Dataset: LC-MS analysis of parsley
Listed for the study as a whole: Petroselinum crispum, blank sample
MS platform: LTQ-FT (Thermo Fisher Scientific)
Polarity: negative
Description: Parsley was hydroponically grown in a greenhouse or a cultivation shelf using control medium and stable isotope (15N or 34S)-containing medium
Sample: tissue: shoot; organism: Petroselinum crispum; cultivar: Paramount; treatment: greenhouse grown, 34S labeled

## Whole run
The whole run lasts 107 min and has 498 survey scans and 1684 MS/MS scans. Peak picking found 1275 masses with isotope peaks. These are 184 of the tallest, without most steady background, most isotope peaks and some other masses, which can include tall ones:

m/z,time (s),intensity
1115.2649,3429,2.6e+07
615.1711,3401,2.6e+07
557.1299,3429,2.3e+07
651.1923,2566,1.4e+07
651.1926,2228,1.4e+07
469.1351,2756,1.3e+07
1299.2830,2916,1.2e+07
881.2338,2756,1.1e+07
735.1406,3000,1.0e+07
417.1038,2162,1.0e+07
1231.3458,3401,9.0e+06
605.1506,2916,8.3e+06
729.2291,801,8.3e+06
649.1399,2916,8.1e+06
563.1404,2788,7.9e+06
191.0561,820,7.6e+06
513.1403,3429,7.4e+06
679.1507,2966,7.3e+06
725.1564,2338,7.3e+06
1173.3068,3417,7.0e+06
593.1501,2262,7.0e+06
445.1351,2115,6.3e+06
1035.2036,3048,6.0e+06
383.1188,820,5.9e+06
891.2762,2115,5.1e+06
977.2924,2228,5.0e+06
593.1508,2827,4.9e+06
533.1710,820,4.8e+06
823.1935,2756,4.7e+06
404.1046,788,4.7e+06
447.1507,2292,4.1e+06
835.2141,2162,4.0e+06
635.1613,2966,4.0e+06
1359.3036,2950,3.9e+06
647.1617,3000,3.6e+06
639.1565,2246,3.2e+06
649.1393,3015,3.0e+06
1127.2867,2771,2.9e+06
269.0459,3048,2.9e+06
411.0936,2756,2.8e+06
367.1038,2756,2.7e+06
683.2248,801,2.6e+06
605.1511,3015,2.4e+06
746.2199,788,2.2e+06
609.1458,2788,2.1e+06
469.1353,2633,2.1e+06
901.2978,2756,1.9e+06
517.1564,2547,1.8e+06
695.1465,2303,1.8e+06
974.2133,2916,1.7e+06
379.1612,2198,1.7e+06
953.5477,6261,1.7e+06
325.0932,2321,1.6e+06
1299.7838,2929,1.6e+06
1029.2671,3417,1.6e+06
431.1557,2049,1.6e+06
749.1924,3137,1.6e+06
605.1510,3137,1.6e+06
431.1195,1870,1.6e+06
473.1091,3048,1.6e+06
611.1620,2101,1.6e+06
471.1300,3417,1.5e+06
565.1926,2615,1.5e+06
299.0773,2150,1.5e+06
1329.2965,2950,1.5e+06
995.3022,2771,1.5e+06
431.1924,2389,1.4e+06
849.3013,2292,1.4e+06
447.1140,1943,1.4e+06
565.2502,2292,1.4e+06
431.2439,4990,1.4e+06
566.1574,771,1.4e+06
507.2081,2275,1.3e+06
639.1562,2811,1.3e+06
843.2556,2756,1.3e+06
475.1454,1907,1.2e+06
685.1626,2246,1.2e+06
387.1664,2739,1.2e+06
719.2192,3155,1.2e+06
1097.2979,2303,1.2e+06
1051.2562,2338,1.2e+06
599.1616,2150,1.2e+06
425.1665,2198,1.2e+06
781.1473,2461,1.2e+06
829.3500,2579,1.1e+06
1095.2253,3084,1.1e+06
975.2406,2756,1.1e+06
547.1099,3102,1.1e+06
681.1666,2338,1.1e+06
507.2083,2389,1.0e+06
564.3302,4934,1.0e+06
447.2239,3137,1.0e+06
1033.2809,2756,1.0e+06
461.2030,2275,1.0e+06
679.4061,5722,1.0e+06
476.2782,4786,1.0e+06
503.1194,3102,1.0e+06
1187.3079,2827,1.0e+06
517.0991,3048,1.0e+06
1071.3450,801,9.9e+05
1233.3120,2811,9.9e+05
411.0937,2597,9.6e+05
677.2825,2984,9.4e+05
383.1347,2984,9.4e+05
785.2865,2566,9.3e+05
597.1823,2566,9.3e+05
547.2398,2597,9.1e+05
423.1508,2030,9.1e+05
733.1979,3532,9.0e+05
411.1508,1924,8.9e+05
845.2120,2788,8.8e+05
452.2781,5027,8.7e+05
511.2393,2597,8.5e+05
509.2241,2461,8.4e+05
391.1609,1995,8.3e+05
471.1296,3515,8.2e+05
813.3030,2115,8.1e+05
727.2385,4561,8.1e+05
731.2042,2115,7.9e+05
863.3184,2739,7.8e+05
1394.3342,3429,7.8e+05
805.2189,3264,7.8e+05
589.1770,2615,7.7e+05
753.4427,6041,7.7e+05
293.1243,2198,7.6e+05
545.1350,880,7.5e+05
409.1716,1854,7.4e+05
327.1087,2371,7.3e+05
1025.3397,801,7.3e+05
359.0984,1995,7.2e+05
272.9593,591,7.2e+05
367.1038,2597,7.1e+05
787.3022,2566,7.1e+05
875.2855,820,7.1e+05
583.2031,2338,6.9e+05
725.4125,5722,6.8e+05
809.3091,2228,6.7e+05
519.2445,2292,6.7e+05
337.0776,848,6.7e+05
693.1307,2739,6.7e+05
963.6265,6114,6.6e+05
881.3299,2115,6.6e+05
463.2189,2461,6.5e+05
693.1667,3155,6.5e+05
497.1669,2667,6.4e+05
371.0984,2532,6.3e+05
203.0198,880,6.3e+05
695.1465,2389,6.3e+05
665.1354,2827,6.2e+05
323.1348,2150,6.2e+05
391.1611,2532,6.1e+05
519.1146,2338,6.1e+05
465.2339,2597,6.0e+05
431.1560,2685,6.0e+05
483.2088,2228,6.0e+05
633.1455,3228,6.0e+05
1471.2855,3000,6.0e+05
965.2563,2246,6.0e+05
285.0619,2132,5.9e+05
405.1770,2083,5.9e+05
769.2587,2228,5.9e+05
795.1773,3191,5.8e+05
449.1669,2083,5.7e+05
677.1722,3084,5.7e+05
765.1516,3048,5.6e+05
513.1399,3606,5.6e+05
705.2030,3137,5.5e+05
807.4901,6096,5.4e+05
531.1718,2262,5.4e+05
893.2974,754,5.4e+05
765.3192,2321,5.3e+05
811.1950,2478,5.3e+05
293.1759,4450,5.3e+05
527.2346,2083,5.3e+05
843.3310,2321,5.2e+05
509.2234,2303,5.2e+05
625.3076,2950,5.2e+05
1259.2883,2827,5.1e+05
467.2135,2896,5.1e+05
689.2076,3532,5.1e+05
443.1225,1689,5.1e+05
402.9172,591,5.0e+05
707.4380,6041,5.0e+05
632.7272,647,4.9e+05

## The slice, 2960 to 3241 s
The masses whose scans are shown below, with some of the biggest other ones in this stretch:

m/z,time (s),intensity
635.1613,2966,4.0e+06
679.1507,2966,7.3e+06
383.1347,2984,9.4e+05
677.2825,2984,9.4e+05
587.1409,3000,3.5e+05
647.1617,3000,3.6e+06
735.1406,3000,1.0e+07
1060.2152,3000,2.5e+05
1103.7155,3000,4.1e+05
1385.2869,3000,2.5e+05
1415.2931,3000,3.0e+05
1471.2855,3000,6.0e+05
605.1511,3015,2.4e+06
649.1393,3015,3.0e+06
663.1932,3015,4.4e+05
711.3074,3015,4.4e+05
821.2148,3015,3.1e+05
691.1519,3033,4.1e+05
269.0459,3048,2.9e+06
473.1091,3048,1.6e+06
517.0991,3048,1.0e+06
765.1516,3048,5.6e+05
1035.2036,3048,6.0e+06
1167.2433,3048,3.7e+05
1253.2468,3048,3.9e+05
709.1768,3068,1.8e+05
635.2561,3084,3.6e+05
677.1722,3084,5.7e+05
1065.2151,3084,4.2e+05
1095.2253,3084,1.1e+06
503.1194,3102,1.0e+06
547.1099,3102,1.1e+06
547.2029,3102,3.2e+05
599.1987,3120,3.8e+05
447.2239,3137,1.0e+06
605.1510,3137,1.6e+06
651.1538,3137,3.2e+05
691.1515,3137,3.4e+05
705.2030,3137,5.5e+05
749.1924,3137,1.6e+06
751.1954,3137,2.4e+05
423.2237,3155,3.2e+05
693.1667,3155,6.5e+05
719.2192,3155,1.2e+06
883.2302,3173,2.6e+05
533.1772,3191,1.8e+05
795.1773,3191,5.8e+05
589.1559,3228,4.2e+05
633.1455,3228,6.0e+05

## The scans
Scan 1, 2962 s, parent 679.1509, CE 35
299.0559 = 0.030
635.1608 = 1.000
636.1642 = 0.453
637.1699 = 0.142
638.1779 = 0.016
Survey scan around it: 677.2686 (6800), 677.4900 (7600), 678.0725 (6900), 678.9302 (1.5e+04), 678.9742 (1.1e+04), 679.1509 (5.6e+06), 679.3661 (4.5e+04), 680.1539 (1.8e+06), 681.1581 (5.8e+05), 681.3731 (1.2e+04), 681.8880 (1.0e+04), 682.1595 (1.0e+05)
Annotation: Ion formula C30H31O18-; adduct and structure open.
Ranked candidates for C30H32O18 [M-H]-: 10% Kaempferol 3-(6G-malonylneohesperidoside), CC1OC(OC2C(Oc3c(-c4ccc(O)cc4)oc4cc(O)cc(O)c4c3=O)OC(COC(=O)CC(=O)O)C(O)C2O)C(O)C(O)C1O | 4% Luteolin 7-(6''-malonylneohesperidoside), CC1OC(OC2C(Oc3cc(O)c4c(=O)cc(-c5ccc(O)c(O)c5)oc4c3)OC(COC(=O)CC(=O)O)C(O)C2O)C(O)C(O)C1O | 86% other
Peak assignments: 635.1608: C29H31O16- (loss of CO2)

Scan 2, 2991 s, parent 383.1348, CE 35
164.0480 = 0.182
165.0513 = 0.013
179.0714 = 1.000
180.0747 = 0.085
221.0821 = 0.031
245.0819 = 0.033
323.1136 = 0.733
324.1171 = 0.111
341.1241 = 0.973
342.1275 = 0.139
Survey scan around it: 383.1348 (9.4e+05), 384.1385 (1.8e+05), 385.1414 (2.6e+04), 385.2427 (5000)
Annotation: Ion formula C18H23O9-; adduct and structure open.
Peak assignments: 164.0480: C9H8O3-• | 179.0714: C10H11O3- | 323.1136: C16H19O7- (loss of C2H4O2) | 341.1241: C16H21O8- (loss of C2H2O)

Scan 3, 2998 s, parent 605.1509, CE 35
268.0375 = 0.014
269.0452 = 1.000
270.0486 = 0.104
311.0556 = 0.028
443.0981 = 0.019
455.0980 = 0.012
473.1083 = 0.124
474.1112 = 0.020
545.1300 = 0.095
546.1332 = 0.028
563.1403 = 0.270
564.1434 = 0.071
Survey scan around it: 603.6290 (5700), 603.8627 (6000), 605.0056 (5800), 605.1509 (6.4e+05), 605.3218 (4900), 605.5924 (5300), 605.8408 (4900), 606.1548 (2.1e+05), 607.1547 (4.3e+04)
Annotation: C28H29O15-; most likely C28H30O15 as [M-H]-. No structure assigned.
Ranked candidates for C28H30O15 [M-H]-: 15% 6''-Acetylapiin, CC(=O)OCC1OC(Oc2cc(O)c3c(=O)cc(-c4ccc(O)cc4)oc3c2)C(OC2OCC(O)(CO)C2O)C(O)C1O | 85% other
Peak assignments: 269.0452: C15H9O5- | 473.1083: C23H21O11- | 545.1300: C26H25O13- (loss of C2H4O2) | 563.1403: C26H27O14- (loss of C2H2O)

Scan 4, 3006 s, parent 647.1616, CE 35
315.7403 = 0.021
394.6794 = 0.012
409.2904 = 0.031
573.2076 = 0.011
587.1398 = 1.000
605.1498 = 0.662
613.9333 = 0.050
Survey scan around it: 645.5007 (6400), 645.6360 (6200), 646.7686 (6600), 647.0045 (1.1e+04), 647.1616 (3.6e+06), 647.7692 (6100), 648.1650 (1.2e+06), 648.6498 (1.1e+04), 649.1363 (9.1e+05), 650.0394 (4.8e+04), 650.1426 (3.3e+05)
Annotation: Ion formula C30H31O16-; adduct and structure open.
Peak assignments: 587.1398: C28H27O14- (loss of C2H4O2) | 605.1498: C28H29O15- (loss of C2H2O)

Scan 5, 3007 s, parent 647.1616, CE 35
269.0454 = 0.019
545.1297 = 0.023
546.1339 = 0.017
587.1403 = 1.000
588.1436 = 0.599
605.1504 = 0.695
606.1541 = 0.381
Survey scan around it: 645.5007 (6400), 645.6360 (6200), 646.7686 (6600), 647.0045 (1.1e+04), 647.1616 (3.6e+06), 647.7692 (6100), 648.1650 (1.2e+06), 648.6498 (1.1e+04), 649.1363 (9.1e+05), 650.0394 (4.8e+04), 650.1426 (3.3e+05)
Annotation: Ion formula C30H31O16-; adduct and structure open.
Peak assignments: 587.1403: C28H27O14- (loss of C2H4O2) | 605.1504: C28H29O15- (loss of C2H2O)

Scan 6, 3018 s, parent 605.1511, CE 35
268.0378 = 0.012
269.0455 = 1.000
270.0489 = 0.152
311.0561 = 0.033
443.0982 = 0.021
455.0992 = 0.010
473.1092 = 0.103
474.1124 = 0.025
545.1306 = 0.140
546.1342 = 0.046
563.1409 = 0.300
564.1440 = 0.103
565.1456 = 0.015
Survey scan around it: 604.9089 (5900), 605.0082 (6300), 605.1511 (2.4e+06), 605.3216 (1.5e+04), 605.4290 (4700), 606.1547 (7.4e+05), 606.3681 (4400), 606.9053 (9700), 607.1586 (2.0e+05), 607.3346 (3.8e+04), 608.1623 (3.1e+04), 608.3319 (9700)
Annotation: Ion formula C28H29O15-; adduct and structure open.
Peak assignments: 269.0455: C15H9O5- | 473.1092: C23H21O11- | 545.1306: C26H25O13- (loss of C2H4O2) | 563.1409: C26H27O14- (loss of C2H2O)

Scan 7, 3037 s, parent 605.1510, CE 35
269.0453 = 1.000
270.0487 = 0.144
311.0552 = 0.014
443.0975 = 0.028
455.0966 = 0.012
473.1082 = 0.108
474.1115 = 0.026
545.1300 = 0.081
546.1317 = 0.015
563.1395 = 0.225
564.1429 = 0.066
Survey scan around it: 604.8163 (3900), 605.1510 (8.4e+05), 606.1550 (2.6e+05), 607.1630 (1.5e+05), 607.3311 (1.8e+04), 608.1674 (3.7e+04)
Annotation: C28H29O15-; most likely C28H30O15 as [M-H]-. No structure assigned.
Ranked candidates for C28H30O15 [M-H]-: 15% 6''-Acetylapiin, CC(=O)OCC1OC(Oc2cc(O)c3c(=O)cc(-c4ccc(O)cc4)oc3c2)C(OC2OCC(O)(CO)C2O)C(O)C1O | 85% other
Peak assignments: 269.0453: C15H9O5- | 473.1082: C23H21O11- | 545.1300: C26H25O13- (loss of C2H4O2) | 563.1395: C26H27O14- (loss of C2H2O)

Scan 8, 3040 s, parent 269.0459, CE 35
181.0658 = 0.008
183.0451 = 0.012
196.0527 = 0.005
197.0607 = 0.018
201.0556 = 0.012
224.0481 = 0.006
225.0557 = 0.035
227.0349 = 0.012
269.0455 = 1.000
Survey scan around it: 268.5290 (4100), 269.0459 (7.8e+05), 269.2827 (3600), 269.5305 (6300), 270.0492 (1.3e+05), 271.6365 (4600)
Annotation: Ion formula C15H9O5-; adduct and structure open. Possibly formed in the source.
Peak assignments: 181.0658: C13H9O- (loss of C2O4) | 183.0451: C12H7O2- (loss of C3H2O3) | 196.0527: C13H8O2-• | 197.0607: C13H9O2- (loss of C2O3) | 224.0481: C14H8O3-• | 225.0557: C14H9O3- (loss of CO2) | 227.0349: C13H7O4- (loss of C2H2O) | 269.0455: C15H9O5- (precursor)

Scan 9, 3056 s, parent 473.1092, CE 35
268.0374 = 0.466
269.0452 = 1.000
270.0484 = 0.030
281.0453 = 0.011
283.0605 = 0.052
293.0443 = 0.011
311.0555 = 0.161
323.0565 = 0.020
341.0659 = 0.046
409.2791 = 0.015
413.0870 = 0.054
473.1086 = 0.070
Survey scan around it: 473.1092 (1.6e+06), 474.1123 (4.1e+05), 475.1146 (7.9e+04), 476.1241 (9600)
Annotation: Ion formula C23H21O11-; adduct and structure open.
Peak assignments: 268.0374: C15H8O5-• | 269.0452: C15H9O5- | 283.0605: C16H11O5- | 311.0555: C17H11O6- | 341.0659: C18H13O7- | 413.0870: C21H17O9- (loss of C2H4O2) | 473.1086: C23H21O11- (precursor)

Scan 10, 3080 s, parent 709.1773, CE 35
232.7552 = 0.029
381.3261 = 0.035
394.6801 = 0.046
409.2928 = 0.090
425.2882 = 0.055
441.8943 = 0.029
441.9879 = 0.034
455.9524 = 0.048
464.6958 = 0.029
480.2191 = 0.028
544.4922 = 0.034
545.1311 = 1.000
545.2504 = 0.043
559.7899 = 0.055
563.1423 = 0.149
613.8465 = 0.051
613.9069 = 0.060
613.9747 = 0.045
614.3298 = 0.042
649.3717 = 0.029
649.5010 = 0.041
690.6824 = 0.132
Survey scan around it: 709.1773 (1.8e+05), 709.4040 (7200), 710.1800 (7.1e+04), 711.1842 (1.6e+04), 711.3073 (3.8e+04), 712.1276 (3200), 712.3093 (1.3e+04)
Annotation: Tentative composition C35H33O16-. Class: Flavonoids.
Peak assignments: 545.1311: C26H25O13- | 563.1423: C26H27O14-

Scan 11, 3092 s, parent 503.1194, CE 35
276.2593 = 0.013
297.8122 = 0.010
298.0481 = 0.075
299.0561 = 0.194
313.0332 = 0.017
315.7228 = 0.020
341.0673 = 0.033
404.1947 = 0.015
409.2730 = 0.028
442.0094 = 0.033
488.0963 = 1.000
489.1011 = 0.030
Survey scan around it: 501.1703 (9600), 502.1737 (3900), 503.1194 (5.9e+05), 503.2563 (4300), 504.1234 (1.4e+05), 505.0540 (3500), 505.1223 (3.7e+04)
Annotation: C24H23O12-; most likely C24H24O12 as [M-H]-. No structure assigned.
Peak assignments: 299.0561: C16H11O6- | 488.0963: C23H20O12-•

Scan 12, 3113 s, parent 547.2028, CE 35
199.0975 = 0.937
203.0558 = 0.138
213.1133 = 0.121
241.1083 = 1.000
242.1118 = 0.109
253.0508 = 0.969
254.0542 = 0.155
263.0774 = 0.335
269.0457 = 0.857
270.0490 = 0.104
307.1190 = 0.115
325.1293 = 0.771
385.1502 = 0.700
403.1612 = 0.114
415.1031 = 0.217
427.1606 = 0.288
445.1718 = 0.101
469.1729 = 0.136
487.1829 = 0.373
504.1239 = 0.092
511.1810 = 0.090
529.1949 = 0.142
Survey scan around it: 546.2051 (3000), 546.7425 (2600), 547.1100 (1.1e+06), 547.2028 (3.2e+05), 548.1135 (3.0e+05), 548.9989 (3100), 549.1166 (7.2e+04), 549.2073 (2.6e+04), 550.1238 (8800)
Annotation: Ion formula C24H35O14-; adduct and structure open.
Peak assignments: 199.0975: C10H15O4- | 203.0558: C8H11O6- | 213.1133: C11H17O4- | 241.1083: C12H17O5- | 253.0508: C15H9O4- | 263.0774: C10H15O8- | 269.0457: C15H9O5- | 307.1190: C16H19O6- | 325.1293: C16H21O7- | 385.1502: C18H25O9- | 403.1612: C18H27O10- | 415.1031: C21H19O9- | 427.1606: C20H27O10- | 445.1718: C20H29O11- | 469.1729: C22H29O11- (loss of C2H6O3) | 487.1829: C22H31O12- (loss of C2H4O2) | 511.1810: C24H31O12- (loss of 2 H2O) | 529.1949: C24H33O13- (loss of H2O)

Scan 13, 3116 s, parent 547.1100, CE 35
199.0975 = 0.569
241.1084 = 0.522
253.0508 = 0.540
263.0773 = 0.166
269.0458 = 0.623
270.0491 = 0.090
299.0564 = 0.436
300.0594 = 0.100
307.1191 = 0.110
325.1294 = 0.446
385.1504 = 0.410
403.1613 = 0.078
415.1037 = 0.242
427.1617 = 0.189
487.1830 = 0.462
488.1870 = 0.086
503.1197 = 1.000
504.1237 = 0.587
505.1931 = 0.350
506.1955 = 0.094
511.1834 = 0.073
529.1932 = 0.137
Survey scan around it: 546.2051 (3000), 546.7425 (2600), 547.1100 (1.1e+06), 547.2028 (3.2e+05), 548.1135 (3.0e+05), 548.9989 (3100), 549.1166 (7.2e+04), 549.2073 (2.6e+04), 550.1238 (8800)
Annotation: C25H23O14-; most likely C25H24O14 as [M-H]-. No structure assigned.
Peak assignments: 199.0975: C10H15O4- | 253.0508: C15H9O4- | 263.0773: C10H15O8- | 269.0458: C15H9O5- | 299.0564: C16H11O6- | 415.1037: C21H19O9- | 503.1197: C24H23O12- (loss of CO2)

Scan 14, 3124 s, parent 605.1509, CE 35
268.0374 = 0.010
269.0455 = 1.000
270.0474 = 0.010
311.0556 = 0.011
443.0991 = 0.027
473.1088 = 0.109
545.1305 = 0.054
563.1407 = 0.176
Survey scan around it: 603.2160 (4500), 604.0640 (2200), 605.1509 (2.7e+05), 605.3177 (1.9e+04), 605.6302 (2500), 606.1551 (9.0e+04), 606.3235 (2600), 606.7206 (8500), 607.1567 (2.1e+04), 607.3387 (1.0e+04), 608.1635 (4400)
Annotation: C28H29O15-; most likely C28H30O15 as [M-H]-. No structure assigned.
Ranked candidates for C28H30O15 [M-H]-: 15% 6''-Acetylapiin, CC(=O)OCC1OC(Oc2cc(O)c3c(=O)cc(-c4ccc(O)cc4)oc3c2)C(OC2OCC(O)(CO)C2O)C(O)C1O | 85% other
Peak assignments: 269.0455: C15H9O5- | 473.1088: C23H21O11- | 545.1305: C26H25O13- (loss of C2H4O2) | 563.1407: C26H27O14- (loss of C2H2O)

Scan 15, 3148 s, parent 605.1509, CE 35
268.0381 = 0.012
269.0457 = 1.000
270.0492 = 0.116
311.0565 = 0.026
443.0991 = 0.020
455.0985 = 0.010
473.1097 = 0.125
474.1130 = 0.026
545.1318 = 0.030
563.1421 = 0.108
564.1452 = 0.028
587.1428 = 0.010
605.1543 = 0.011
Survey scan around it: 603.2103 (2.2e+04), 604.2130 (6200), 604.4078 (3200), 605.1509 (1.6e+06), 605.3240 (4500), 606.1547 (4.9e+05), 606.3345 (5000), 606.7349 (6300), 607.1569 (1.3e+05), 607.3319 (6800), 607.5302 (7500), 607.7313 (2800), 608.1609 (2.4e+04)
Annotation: C28H29O15-; most likely C28H30O15 as [M-H]-. No structure assigned.
Ranked candidates for C28H30O15 [M-H]-: 15% 6''-Acetylapiin, CC(=O)OCC1OC(Oc2cc(O)c3c(=O)cc(-c4ccc(O)cc4)oc3c2)C(OC2OCC(O)(CO)C2O)C(O)C1O | 85% other
Peak assignments: 269.0457: C15H9O5- | 473.1097: C23H21O11- | 563.1421: C26H27O14- (loss of C2H2O) | 605.1543: C28H29O15- (precursor)

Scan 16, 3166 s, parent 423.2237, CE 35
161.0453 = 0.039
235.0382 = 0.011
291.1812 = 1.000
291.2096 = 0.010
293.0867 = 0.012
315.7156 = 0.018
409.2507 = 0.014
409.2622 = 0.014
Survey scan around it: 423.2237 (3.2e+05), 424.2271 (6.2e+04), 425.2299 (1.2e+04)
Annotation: C19H35O10-; most likely C19H36O10 as [M-H]-. No structure assigned.
Ranked candidates for C19H36O10 [M-H]-: 10% CCCCCCCCOC1OC(COC2OCC(O)C(O)C2O)C(O)C(O)C1O | 4% CCCCCCCCOC1OC(CO)C(O)C(O)C1OC1OCC(O)C(O)C1O | 86% other
Peak assignments: 291.1812: C14H27O6-

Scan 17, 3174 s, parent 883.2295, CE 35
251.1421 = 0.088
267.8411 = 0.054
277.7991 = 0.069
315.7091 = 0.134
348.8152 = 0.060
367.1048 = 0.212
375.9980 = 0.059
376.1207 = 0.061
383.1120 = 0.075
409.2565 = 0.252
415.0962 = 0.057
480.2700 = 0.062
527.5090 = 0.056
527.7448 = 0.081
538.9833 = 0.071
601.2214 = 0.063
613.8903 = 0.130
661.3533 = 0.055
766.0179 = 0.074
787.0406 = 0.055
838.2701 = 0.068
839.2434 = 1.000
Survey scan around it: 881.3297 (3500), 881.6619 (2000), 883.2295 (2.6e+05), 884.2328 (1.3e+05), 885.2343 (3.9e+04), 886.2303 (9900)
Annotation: Tentative composition C42H43O21-.
Peak assignments: 367.1048: C17H19O9- | 383.1120: C21H19O7- | 415.0962: C28H15O4- | 601.2214: C38H33O7- | 839.2434: C41H43O19- (loss of CO2)

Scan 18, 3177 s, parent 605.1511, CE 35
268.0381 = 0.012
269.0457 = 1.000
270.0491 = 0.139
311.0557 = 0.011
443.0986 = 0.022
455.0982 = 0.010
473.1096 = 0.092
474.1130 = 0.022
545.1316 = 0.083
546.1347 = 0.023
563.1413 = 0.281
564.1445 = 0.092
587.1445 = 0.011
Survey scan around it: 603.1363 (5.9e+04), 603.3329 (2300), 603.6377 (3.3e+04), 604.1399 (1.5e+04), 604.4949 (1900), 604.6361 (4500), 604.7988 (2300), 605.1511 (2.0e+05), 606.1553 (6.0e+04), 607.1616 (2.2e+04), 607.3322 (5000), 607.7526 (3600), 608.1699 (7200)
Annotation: Ion formula C28H29O15-; adduct and structure open.
Peak assignments: 269.0457: C15H9O5- | 473.1096: C23H21O11- | 545.1316: C26H25O13- (loss of C2H4O2) | 563.1413: C26H27O14- (loss of C2H2O)

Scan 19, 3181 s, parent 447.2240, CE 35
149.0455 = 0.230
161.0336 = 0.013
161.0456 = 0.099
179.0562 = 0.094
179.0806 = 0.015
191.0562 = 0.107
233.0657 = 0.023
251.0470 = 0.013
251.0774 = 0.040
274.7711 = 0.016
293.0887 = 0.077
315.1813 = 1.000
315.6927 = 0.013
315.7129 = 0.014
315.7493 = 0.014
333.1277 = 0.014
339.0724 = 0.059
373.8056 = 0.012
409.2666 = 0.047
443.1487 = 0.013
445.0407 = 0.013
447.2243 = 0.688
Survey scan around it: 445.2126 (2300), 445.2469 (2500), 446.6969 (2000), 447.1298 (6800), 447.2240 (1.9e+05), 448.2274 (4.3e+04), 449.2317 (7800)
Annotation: C21H35O10-; most likely C21H36O10 as [M-H]-. No structure assigned.
Ranked candidates for C21H36O10 [M-H]-: 6% CC1(C)C2CCC1(C)C(OC1OC(COC3OCC(O)(CO)C3O)C(O)C(O)C1O)C2 | 5% CC1(C)C2CCC(COC3OC(COC4OCC(O)(CO)C4O)C(O)C(O)C3O)C1C2 | 4% Linalyl beta-vicianoside, C=CC(C)(CCC=C(C)C)OC1OC(COC2OCC(O)C(O)C2O)C(O)C(O)C1O | 85% other
Peak assignments: 149.0455: C5H9O5- | 161.0456: C6H9O5- | 179.0562: C6H11O6- | 191.0562: C7H11O6- | 251.0774: C9H15O8- | 293.0887: C11H17O9- | 315.1813: C16H27O6- | 447.2243: C21H35O10- (precursor)

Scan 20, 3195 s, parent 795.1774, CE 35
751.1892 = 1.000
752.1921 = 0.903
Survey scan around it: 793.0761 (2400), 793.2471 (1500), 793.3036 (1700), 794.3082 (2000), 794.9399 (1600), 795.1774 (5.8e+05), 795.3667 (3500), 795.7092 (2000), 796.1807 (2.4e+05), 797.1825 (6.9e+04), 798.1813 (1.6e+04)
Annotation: Tentative composition C38H35O19-.
Peak assignments: 751.1892: C37H35O17- (loss of CO2)

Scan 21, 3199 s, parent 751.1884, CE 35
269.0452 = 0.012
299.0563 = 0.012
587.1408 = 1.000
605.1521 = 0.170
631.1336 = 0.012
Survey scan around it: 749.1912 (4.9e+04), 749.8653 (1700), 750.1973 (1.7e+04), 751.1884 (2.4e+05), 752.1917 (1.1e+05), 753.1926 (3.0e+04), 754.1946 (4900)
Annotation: C37H35O17-; most likely C37H36O17 as [M-H]-. No structure assigned.
Peak assignments: 587.1408: C28H27O14- | 605.1521: C28H29O15-

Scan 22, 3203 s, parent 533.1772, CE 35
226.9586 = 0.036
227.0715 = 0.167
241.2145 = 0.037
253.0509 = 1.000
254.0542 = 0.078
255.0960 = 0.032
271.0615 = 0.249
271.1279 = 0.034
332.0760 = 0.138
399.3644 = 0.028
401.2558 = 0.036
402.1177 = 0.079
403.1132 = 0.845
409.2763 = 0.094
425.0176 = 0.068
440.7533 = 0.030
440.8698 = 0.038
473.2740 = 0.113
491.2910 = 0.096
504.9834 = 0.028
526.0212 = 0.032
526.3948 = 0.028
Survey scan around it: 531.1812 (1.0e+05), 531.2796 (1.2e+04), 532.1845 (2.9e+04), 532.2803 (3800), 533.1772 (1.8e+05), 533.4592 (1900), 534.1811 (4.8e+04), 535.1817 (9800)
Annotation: Candidate ion formulas, none certain: C25H29N2O11- 0.50. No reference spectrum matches.

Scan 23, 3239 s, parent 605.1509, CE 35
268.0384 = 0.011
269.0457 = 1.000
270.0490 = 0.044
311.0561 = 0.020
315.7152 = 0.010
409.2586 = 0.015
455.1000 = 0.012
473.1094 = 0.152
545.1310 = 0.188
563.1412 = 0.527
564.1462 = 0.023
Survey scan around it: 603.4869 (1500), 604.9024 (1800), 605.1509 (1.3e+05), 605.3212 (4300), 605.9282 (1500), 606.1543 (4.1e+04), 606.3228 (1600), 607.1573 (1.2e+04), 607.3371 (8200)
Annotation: Ion formula C28H29O15-; adduct and structure open.
Peak assignments: 269.0457: C15H9O5- | 473.1094: C23H21O11- | 545.1310: C26H25O13- (loss of C2H4O2) | 563.1412: C26H27O14- (loss of C2H2O)

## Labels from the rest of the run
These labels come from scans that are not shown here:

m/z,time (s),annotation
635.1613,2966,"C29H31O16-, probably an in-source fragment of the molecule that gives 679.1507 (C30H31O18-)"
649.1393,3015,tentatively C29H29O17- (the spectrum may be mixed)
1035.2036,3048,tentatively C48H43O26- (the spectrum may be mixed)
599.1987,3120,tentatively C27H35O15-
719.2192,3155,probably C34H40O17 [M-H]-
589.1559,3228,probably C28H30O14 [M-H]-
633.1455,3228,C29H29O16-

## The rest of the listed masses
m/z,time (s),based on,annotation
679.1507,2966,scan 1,C30H31O18-
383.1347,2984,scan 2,C18H23O9-
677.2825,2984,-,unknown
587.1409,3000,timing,probably an in-source fragment of the molecule that gives 647.1617 (C30H31O16-)
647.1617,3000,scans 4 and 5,C30H31O16-
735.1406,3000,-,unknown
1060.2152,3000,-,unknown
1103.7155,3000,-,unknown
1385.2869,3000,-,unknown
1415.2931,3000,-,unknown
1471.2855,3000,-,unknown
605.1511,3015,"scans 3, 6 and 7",probably C28H30O15 [M-H]-
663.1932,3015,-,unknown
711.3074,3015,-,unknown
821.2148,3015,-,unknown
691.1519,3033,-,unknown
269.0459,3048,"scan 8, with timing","C15H9O5-, probably an in-source fragment of the molecule that gives 473.1091 (C23H21O11-)"
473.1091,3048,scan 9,C23H21O11-
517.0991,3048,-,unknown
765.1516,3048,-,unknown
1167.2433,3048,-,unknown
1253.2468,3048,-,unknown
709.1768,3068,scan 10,tentatively C35H33O16-
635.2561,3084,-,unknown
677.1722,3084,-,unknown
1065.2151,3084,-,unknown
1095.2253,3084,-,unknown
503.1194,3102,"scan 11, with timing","C24H23O12-, probably an in-source fragment of the molecule that gives 547.1099 (C25H24O14)"
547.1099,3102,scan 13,probably C25H24O14 [M-H]-
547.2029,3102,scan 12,C24H35O14-
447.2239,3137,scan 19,probably C21H36O10 [M-H]-
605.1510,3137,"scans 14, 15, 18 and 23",probably C28H30O15 [M-H]-
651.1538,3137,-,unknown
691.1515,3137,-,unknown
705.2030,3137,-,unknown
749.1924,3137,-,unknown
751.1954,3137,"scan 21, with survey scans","probably an isotope peak of 749.1924, and not the ion that its scan alone suggests"
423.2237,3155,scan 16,probably C19H36O10 [M-H]-
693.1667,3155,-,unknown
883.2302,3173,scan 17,tentatively C42H43O21-
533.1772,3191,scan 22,unknown
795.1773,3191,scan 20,tentatively C38H35O19-

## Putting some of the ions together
- At 3102 s, 2 masses probably come from one molecule, C25H24O14: 547.1099 [M-H]- and 503.1194 fragment.